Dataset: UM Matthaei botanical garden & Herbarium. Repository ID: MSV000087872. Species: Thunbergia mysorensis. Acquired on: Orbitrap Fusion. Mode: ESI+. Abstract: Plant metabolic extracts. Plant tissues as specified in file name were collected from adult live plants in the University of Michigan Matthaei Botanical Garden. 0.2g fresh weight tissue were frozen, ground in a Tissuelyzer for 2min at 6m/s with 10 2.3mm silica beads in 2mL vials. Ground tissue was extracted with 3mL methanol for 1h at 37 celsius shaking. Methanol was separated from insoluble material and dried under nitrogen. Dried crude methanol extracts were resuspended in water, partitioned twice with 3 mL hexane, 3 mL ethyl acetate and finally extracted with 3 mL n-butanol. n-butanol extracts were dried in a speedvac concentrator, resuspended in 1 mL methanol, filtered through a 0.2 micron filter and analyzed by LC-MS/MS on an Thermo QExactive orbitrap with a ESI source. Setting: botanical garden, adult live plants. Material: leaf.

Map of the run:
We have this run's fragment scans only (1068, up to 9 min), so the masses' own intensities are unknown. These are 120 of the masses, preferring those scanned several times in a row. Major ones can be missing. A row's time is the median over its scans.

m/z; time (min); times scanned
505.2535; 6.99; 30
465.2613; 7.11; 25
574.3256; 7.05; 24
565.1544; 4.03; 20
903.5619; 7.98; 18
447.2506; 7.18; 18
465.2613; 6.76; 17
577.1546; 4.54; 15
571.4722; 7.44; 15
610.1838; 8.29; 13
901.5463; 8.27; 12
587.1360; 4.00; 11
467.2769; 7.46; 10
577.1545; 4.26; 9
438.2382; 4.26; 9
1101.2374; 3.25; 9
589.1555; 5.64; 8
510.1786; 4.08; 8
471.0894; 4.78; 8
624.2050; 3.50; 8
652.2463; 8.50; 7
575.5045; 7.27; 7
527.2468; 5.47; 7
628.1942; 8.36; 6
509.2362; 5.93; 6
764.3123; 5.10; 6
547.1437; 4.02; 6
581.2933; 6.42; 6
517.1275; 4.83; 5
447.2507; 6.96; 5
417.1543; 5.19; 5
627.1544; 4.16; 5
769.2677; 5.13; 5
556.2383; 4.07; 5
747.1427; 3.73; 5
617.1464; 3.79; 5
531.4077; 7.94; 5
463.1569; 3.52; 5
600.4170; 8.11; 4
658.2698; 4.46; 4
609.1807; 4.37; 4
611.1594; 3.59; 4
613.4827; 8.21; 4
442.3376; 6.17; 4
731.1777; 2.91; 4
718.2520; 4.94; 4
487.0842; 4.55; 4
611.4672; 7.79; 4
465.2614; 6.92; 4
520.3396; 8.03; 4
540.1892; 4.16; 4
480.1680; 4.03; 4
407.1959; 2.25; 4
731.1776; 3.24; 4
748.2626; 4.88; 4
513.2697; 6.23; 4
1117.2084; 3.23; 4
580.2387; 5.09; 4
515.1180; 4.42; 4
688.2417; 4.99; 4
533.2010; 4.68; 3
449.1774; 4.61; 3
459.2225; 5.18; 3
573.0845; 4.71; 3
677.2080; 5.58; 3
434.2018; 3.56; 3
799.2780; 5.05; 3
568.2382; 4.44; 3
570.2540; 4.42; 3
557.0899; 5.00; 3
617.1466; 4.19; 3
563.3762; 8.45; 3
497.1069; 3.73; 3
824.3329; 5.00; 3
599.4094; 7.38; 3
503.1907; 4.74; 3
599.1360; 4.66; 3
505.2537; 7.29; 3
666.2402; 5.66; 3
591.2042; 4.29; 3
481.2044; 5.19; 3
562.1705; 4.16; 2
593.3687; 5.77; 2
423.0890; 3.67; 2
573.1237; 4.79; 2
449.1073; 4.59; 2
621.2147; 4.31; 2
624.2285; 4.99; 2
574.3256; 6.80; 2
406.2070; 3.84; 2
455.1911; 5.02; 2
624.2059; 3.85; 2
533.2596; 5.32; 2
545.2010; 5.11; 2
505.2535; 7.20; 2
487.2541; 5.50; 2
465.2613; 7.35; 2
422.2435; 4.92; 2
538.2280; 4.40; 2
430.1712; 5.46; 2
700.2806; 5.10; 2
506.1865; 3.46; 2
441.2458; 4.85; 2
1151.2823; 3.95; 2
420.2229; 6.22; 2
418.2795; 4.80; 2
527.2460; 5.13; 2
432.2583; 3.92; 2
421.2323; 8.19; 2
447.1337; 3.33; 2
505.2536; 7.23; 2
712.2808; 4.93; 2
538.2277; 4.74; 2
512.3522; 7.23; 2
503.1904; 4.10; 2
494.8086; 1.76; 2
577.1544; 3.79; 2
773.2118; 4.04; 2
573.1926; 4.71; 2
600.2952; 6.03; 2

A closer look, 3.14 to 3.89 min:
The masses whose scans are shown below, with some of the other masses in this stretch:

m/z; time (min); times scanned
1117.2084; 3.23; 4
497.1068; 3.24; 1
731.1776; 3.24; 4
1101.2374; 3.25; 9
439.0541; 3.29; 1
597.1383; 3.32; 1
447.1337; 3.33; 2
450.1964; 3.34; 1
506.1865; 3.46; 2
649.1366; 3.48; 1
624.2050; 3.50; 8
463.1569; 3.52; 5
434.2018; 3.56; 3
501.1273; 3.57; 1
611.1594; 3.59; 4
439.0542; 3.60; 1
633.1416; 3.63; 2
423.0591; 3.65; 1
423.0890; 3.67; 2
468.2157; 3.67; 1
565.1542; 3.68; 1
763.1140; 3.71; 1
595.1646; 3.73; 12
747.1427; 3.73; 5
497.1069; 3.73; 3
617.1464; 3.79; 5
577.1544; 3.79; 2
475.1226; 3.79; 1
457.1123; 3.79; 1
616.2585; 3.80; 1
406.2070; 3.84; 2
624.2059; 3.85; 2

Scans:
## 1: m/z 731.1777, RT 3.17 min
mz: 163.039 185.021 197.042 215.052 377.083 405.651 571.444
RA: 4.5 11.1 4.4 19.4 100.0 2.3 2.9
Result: The ion is C32H36NaO18+. Likely class: Organooxygen compounds.
Peak formulas, by exact mass:
- 163.039 = C9H7O3+
- 185.021 = C9H6NaO3+
- 197.042 = C7H10NaO5+
- 215.052 = C7H12NaO6+
- 377.083 = C16H18NaO9+

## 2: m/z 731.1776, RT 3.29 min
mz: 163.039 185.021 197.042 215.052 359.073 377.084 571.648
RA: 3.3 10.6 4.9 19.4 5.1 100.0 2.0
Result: The ion is C32H36NaO18+. Likely class: Organooxygen compounds.
Peak formulas, by exact mass:
- 185.021 = C9H6NaO3+
- 197.042 = C7H10NaO5+
- 215.052 = C7H12NaO6+
- 359.073 = C16H16NaO8+
- 377.084 = C16H18NaO9+

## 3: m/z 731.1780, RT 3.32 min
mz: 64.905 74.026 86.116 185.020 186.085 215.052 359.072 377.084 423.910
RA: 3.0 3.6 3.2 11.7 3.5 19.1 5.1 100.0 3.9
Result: The ion is C32H36NaO18+. Likely class: Organooxygen compounds.
Peak formulas, by exact mass:
- 185.020 = C9H6NaO3+
- 215.052 = C7H12NaO6+
- 377.084 = C16H18NaO9+

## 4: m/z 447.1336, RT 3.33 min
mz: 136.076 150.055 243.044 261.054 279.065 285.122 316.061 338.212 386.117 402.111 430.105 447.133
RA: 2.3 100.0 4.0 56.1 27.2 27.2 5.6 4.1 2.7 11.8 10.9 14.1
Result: Candidate ion formulas, none certain: C20H23N4O6S+ 0.37. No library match.

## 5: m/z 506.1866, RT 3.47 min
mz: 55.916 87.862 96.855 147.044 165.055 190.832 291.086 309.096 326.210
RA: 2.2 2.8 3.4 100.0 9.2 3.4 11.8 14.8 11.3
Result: Likely formula C21H28O13 ([M+NH4]+, ion C21H32NO13+). Likely class: Cinnamic acids and derivatives.
Peak formulas, by exact mass:
- 147.044 = C9H7O2+
- 165.055 = C9H9O3+

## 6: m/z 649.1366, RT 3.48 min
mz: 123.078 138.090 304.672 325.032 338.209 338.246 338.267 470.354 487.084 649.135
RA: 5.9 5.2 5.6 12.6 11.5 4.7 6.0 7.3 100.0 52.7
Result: Likely formula C27H30O17 ([M+Na]+, ion C27H30NaO17+). Likely class: Flavonoids.
Possible structures for C27H30O17 [M+Na]+ (probability):
- q-Gal-glu, O=c1c(OC2OC(CO)C(O)C(O)C2O)c(-c2ccc(O)c(O)c2)oc2cc(OC3OC(CO)C(O)C(O)C3O)cc(O)c12, p=0.22
- Quercetin 7,4'-diglucoside, O=c1c(O)c(-c2ccc(OC3OC(CO)C(O)C(O)C3O)c(O)c2)oc2cc(OC3OC(CO)C(O)C(O)C3O)cc(O)c12, p=0.07
- Quercetin-3,4'-O-di-beta-glucoside, O=c1c(OC2OC(CO)C(O)C(O)C2O)c(-c2ccc(OC3OC(CO)C(O)C(O)C3O)c(O)c2)oc2cc(O)cc(O)c12, p=0.05
- O=c1c(O)c(-c2ccc(OC3OC(CO)C(O)C(O)C3O)c(O)c2)oc2cc(O)cc(OC3OC(CO)C(O)C(O)C3O)c12, p=0.04
- O=c1c(OC2OC(CO)C(O)C(O)C2O)c(-c2ccc(O)c(O)c2)oc2cc(O)cc(OC3OC(CO)C(O)C(O)C3O)c12, p=0.03
- other, p=0.59
Peak formulas, by exact mass:
- 123.078 = C6H12NaO+
- 325.032 = C15H10NaO7+
- 487.084 = C21H20NaO12+
- 649.135 = precursor

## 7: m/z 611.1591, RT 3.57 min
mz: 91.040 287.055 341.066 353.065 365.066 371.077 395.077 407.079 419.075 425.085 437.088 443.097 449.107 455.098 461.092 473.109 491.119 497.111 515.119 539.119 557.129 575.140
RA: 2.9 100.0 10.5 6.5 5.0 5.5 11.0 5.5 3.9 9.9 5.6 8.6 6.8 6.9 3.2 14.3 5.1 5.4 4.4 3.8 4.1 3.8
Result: The ion is C27H31O16+.
Peak formulas, by exact mass:
- 287.055 = C15H11O6+
- 341.066 = C18H13O7+
- 353.065 = C19H13O7+
- 371.077 = C19H15O8+
- 443.097 = C22H19O10+
- 449.107 = C21H21O11+
- 473.109 = C23H21O11+
- 491.119 = C23H23O12+
- 515.119 = C25H23O12+
- 557.129 = C27H25O13+

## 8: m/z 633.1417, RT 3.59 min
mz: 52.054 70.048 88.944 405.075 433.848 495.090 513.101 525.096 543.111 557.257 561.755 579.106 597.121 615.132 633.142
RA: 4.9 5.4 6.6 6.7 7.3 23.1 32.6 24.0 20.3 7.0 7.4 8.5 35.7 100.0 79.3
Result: Likely Luteolin 6-C-glucoside 8-C-arabinoside, O=c1cc(-c2ccc(O)c(O)c2)oc2c(C3OC(CO)C(O)C(O)C3O)c(O)c(C3OC(CO)C(O)C(O)C3O)c(O)c12 or a close isomer (C27H30O16, [M+Na]+).
Possible structures for C27H30O16 [M+Na]+ (probability):
- Luteolin 6-C-glucoside 8-C-arabinoside, O=c1cc(-c2ccc(O)c(O)c2)oc2c(C3OC(CO)C(O)C(O)C3O)c(O)c(C3OC(CO)C(O)C(O)C3O)c(O)c12, p=0.29
- other, p=0.71
Peak formulas, by exact mass:
- 495.090 = C23H20NaO11+
- 513.101 = C23H22NaO12+
- 543.111 = C24H24NaO13+
- 615.132 = C27H28NaO15+
- 633.142 = precursor

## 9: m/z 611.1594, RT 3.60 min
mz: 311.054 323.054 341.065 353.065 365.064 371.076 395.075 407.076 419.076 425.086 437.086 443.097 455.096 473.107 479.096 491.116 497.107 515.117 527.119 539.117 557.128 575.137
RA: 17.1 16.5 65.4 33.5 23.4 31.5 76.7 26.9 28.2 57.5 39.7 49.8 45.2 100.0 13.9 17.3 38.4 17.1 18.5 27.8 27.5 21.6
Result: Comes out with scan 8, and the two masses fit one molecule, C27H30O16, as [M+Na]+ there and [M+H]+ here. The ion is then C27H31O16+.
Peak formulas, by exact mass:
- 341.065 = C18H13O7+
- 353.065 = C19H13O7+
- 371.076 = C19H15O8+
- 443.097 = C22H19O10+
- 473.107 = C23H21O11+
- 479.096 = C25H19O10+
- 497.107 = C25H21O11+
- 515.117 = C25H23O12+
- 527.119 = C26H23O12+
- 539.117 = C27H23O12+
- 557.128 = C27H25O13+

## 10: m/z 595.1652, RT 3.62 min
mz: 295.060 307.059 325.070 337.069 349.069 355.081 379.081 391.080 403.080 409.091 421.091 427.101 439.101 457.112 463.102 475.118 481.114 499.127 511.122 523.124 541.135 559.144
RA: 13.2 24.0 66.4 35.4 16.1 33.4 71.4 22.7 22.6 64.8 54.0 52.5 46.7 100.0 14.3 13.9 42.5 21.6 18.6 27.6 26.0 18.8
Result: Level 2: Vicenin 2 | C27H30O15 | [M+H]+ | O=c1cc(-c2ccc(O)cc2)oc2c(C3OC(CO)C(O)C(O)C3O)c(O)c(C3OC(CO)C(O)C(O)C3O)c(O)c12. Class: Phenylpropanoids and polyketides / Flavonoids.
Peak formulas, by exact mass:
- 295.060 = C17H11O5+
- 307.059 = C18H11O5+
- 325.070 = C18H13O6+
- 355.081 = C19H15O7+
- 427.101 = C22H19O9+
- 457.112 = C23H21O10+
- 463.102 = C25H19O9+
- 481.114 = C25H21O10+
- 511.122 = C26H23O11+
- 523.124 = C27H23O11+
- 541.135 = C27H25O12+
- 559.144 = C27H27O13+

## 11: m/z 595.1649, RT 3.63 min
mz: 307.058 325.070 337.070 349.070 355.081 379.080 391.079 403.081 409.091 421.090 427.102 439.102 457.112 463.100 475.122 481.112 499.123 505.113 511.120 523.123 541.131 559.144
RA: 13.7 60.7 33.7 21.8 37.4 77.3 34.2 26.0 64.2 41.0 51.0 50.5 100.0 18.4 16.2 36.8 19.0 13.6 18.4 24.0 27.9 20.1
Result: [M+H]+ of Vicenin 2 (C27H30O15); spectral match. c1(-c2ccc(O)cc2)cc(=O)c2c(O)c(C3OC(CO)C(O)C(O)C3O)c(O)c(C3OC(CO)C(O)C(O)C3O)c2o1. Belongs to Flavonoids.
Peak formulas, by exact mass:
- 325.070 = C18H13O6+
- 337.070 = C19H13O6+
- 355.081 = C19H15O7+
- 427.102 = C22H19O9+
- 457.112 = C23H21O10+
- 481.112 = C25H21O10+
- 499.123 = C25H23O11+
- 505.113 = C27H21O10+
- 523.123 = C27H23O11+
- 559.144 = C27H27O13+

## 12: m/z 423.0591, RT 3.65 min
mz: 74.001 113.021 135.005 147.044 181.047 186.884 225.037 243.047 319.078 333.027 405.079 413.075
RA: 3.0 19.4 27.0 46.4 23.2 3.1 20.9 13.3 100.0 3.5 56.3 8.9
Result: Probably not a sample metabolite as such: calcium adduct ion, CaC17H19O10+. This scan alone may not settle the call.

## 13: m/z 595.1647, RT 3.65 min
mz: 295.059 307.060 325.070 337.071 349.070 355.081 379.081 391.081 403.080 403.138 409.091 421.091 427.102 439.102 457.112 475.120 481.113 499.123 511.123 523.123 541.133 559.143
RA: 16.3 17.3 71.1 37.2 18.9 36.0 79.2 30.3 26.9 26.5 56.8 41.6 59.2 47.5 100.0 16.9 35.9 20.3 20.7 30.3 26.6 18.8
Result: Vicenin 2, C27H30O15, [M+H]+, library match (level 2). SMILES O=c1cc(-c2ccc(O)cc2)oc2c(C3OC(CO)C(O)C(O)C3O)c(O)c(C3OC(CO)C(O)C(O)C3O)c(O)c12. (Flavonoids).
Peak formulas, by exact mass:
- 295.059 = C17H11O5+
- 307.060 = C18H11O5+
- 325.070 = C18H13O6+
- 337.071 = C19H13O6+
- 355.081 = C19H15O7+
- 427.102 = C22H19O9+
- 457.112 = C23H21O10+
- 481.113 = C25H21O10+
- 499.123 = C25H23O11+
- 511.123 = C26H23O11+
- 523.123 = C27H23O11+
- 541.133 = C27H25O12+

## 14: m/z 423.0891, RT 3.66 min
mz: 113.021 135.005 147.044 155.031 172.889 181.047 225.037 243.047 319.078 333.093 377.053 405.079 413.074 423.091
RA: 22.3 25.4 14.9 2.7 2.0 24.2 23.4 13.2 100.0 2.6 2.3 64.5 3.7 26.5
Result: Likely formula C17H20O11 ([M+Na]+, ion C17H20NaO11+).
Peak formulas, by exact mass:
- 113.021 = C3H6NaO3+
- 135.005 = C5H4NaO3+
- 147.044 = C9H7O2+
- 181.047 = C7H10NaO4+
- 225.037 = C8H10NaO6+
- 243.047 = C8H12NaO7+
- 319.078 = C14H16NaO7+
- 405.079 = C17H18NaO10+
- 423.091 = precursor

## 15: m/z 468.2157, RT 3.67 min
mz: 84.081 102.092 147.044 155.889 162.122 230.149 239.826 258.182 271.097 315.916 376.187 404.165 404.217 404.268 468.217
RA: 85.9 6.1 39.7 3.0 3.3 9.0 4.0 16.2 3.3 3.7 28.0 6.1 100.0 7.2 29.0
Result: Candidate ion formulas, none certain: C22H34N3O6S+ 0.57. The first would be C22H33N3O6S as [M+H]+. If C22H34N3O6S+: fragment formulas: 404.217 C21H30N3O5+, 404.165 C20H26N3O4S+, 376.187 C19H26N3O5+, 258.182 C12H24N3O3+, 230.149 C10H20N3O3+, 147.044 C9H7O2+, 102.092 C5H12NO+, 84.081 C5H10N+. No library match.

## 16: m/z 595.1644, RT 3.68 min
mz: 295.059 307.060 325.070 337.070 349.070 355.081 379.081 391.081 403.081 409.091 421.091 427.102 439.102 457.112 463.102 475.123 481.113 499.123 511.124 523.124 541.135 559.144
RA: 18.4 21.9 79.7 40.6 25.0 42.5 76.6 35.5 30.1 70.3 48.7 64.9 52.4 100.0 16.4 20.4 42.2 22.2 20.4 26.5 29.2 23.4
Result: Neutral formula C27H30O15 ([M+H]+); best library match Vicenin 2, SMILES O=c1cc(-c2ccc(O)cc2)oc2c(C3OC(CO)C(O)C(O)C3O)c(O)c(C3OC(CO)C(O)C(O)C3O)c(O)c12. Belongs to Phenylpropanoids and polyketides > Flavonoids.
Peak formulas, by exact mass:
- 307.060 = C18H11O5+
- 325.070 = C18H13O6+
- 337.070 = C19H13O6+
- 355.081 = C19H15O7+
- 427.102 = C22H19O9+
- 457.112 = C23H21O10+
- 463.102 = C25H19O9+
- 481.113 = C25H21O10+
- 499.123 = C25H23O11+
- 511.124 = C26H23O11+
- 523.124 = C27H23O11+
- 541.135 = C27H25O12+
- 559.144 = C27H27O13+

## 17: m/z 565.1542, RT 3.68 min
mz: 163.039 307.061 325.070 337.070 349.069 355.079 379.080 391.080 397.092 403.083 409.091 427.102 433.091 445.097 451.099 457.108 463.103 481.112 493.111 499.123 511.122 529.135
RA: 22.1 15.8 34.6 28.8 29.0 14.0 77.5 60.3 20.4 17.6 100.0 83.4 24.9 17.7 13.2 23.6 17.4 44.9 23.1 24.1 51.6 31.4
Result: Neutral formula C26H28O14 ([M+H]+); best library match Isoschaftoside, SMILES O=c1cc(-c2ccc(O)cc2)oc2c(C3OC(CO)C(O)C(O)C3O)c(O)c(C3OCC(O)C(O)C3O)c(O)c12. Alternative with the same formula: Schaftoside (O=c1cc(-c2ccc(O)cc2)oc2c(C3OCC(O)C(O)C3O)c(O)c(C3OC(CO)C(O)C(O)C3O)c(O)c12). Compound class: Phenylpropanoids and polyketides / Flavonoids.
Peak formulas, by exact mass:
- 307.061 = C18H11O5+
- 325.070 = C18H13O6+
- 337.070 = C19H13O6+
- 397.092 = C21H17O8+
- 427.102 = C22H19O9+
- 433.091 = C24H17O8+
- 445.097 = C18H21O13+
- 463.103 = C25H19O9+
- 481.112 = C25H21O10+
- 499.123 = C25H23O11+
- 529.135 = C26H25O12+

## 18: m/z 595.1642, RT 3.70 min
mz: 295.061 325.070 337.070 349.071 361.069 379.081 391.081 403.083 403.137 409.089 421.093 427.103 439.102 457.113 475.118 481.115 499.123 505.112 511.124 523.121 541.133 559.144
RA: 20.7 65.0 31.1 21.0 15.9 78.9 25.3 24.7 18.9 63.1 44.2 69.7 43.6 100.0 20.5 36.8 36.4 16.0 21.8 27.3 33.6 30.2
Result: [M+H]+ of Vicenin 2 (C27H30O15); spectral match. O=c1cc(-c2ccc(O)cc2)oc2c(C3OC(CO)C(O)C(O)C3O)c(O)c(C3OC(CO)C(O)C(O)C3O)c(O)c12 Could also be 5,7-dihydroxy-3-(4-hydroxyphenyl)-6,8-bis[3,4,5-trihydroxy-6-(hydroxymethyl)oxan-2-yl]chromen-4-one (O=c1c(-c2ccc(O)cc2)coc2c(C3OC(CO)C(O)C(O)C3O)c(O)c(C3OC(CO)C(O)C(O)C3O)c(O)c12). (Flavonoids).
Peak formulas, by exact mass:
- 295.061 = C17H11O5+
- 325.070 = C18H13O6+
- 337.070 = C19H13O6+
- 427.103 = C22H19O9+
- 457.113 = C23H21O10+
- 481.115 = C25H21O10+
- 499.123 = C25H23O11+
- 505.112 = C27H21O10+
- 511.124 = C26H23O11+
- 541.133 = C27H25O12+
- 559.144 = C27H27O13+

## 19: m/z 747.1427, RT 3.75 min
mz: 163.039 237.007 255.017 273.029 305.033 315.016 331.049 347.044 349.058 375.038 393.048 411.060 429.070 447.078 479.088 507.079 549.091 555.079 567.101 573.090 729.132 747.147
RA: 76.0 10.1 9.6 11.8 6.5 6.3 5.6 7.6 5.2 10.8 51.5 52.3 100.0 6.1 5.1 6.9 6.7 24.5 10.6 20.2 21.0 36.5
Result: Precursor loses H2O to 729.132. Candidate ion formulas, none certain: C22H39N2O22S2+ 0.20. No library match.

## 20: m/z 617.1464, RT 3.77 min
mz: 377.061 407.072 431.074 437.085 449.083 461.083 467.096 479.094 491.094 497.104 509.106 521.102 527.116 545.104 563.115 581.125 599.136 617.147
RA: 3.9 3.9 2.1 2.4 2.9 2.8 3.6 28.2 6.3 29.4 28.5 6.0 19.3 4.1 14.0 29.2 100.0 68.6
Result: Likely Vicenin 2, O=c1cc(-c2ccc(O)cc2)oc2c(C3OC(CO)C(O)C(O)C3O)c(O)c(C3OC(CO)C(O)C(O)C3O)c(O)c12 (C27H30O15, [M+Na]+). Likely class: Flavonoids.
Possible structures for C27H30O15 [M+Na]+ (probability):
- Vicenin 2, O=c1cc(-c2ccc(O)cc2)oc2c(C3OC(CO)C(O)C(O)C3O)c(O)c(C3OC(CO)C(O)C(O)C3O)c(O)c12, p=0.83
- O=c1c(-c2ccc(O)cc2)coc2c(C3OC(CO)C(O)C(O)C3O)c(O)c(C3OC(CO)C(O)C(O)C3O)c(O)c12, p=0.04
- other, p=0.13
Peak formulas, by exact mass:
- 479.094 = C23H20NaO10+
- 497.104 = C23H22NaO11+
- 509.106 = C24H22NaO11+
- 527.116 = C24H24NaO12+
- 599.136 = C27H28NaO14+
- 617.147 = precursor

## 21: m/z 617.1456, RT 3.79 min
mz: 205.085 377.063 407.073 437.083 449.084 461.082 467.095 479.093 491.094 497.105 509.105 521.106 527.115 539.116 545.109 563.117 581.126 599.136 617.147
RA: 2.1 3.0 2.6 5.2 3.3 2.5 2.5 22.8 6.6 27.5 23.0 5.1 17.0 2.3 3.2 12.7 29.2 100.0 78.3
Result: Likely Vicenin 2, O=c1cc(-c2ccc(O)cc2)oc2c(C3OC(CO)C(O)C(O)C3O)c(O)c(C3OC(CO)C(O)C(O)C3O)c(O)c12 (C27H30O15, [M+Na]+). Likely class: Flavonoids.
Possible structures for C27H30O15 [M+Na]+ (probability):
- Vicenin 2, O=c1cc(-c2ccc(O)cc2)oc2c(C3OC(CO)C(O)C(O)C3O)c(O)c(C3OC(CO)C(O)C(O)C3O)c(O)c12, p=0.83
- O=c1c(-c2ccc(O)cc2)coc2c(C3OC(CO)C(O)C(O)C3O)c(O)c(C3OC(CO)C(O)C(O)C3O)c(O)c12, p=0.04
- other, p=0.13
Peak formulas, by exact mass:
- 437.083 = C21H18NaO9+
- 497.105 = C23H22NaO11+
- 509.105 = C24H22NaO11+
- 527.115 = C24H24NaO12+
- 599.136 = C27H28NaO14+
- 617.147 = precursor

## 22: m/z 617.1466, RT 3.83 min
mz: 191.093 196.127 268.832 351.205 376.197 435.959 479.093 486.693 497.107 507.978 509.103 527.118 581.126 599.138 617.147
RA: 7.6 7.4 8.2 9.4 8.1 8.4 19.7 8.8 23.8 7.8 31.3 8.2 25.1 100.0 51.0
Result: Likely Saponarin, O=c1cc(-c2ccc(O)cc2)oc2cc(OC3OC(CO)C(O)C(O)C3O)c(C3OC(CO)C(O)C(O)C3O)c(O)c12 or a close isomer (C27H30O15, [M+Na]+). Likely class: Flavonoids. This scan alone may not settle the call.
Possible structures for C27H30O15 [M+Na]+ (probability):
- Saponarin, O=c1cc(-c2ccc(O)cc2)oc2cc(OC3OC(CO)C(O)C(O)C3O)c(C3OC(CO)C(O)C(O)C3O)c(O)c12, p=0.35
- other, p=0.65
Peak formulas, by exact mass:
- 599.138 = C27H28NaO14+
- 617.147 = precursor

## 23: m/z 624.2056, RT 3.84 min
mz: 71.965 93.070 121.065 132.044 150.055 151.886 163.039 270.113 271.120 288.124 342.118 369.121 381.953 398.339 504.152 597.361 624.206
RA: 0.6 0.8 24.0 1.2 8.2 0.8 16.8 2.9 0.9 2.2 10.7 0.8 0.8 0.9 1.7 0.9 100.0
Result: Fragments with one fitting formula: 121.065 C8H9O+. Candidate ion formulas, none certain: C32H34NO12+ 0.14. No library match.

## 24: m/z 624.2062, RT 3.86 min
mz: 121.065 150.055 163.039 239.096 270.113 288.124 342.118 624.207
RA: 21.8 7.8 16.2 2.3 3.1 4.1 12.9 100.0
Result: Candidate ion formulas, none certain: C32H34NO12+ 0.51. If C32H34NO12+: fragments: 342.118 C15H20NO8+, 288.124 C16H18NO4+, 270.113 C16H16NO3+, 163.039 C9H7O3+, 150.055 C8H8NO2+, 121.065 C8H9O+. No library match.

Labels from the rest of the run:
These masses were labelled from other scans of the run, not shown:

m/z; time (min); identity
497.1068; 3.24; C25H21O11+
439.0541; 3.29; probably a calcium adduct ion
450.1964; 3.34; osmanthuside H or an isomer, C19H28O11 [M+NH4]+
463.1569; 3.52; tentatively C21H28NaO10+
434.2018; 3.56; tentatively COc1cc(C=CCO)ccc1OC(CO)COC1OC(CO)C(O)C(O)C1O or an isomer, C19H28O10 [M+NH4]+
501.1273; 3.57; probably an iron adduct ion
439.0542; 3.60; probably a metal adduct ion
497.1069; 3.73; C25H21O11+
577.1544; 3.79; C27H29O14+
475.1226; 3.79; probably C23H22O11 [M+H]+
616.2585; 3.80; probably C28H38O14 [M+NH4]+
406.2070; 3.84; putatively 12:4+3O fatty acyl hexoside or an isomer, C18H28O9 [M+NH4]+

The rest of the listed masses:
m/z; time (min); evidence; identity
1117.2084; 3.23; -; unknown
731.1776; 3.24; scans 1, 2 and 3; C32H36NaO18+
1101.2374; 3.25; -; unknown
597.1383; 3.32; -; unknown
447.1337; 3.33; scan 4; unknown
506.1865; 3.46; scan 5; probably C21H28O13 [M+NH4]+
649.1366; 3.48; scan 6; probably C27H30O17 [M+Na]+
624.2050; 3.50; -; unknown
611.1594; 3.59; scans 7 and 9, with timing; probably [M+H]+ of the molecule that gives 633.1416 (likely Luteolin 6-C-glucoside 8-C-arabinoside or an isomer)
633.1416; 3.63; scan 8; likely Luteolin 6-C-glucoside 8-C-arabinoside or an isomer, C27H30O16 [M+Na]+
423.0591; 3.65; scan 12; probably a calcium adduct ion
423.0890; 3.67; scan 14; probably C17H20O11 [M+Na]+
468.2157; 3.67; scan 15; unknown
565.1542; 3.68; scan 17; putatively Isoschaftoside or an isomer, C26H28O14 [M+H]+
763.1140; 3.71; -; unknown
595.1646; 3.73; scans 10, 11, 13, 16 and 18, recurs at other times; putatively Vicenin 2, C27H30O15 [M+H]+ (perhaps background, or a peak's tail)
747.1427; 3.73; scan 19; unknown
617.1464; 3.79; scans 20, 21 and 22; likely Vicenin 2, C27H30O15 [M+Na]+
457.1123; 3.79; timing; probably [M+H-H2O]+ of the molecule that gives 475.1226 (C23H22O11)
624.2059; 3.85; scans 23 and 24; unknown

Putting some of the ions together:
- At 3.63 min, 2 masses probably come from one molecule, likely Luteolin 6-C-glucoside 8-C-arabinoside or an isomer (C27H30O16): 633.1416 [M+Na]+ and 611.1594 [M+H]+.
- At 3.79 min, 2 masses probably come from one molecule, C23H22O11: 475.1226 [M+H]+ and 457.1123 [M+H-H2O]+.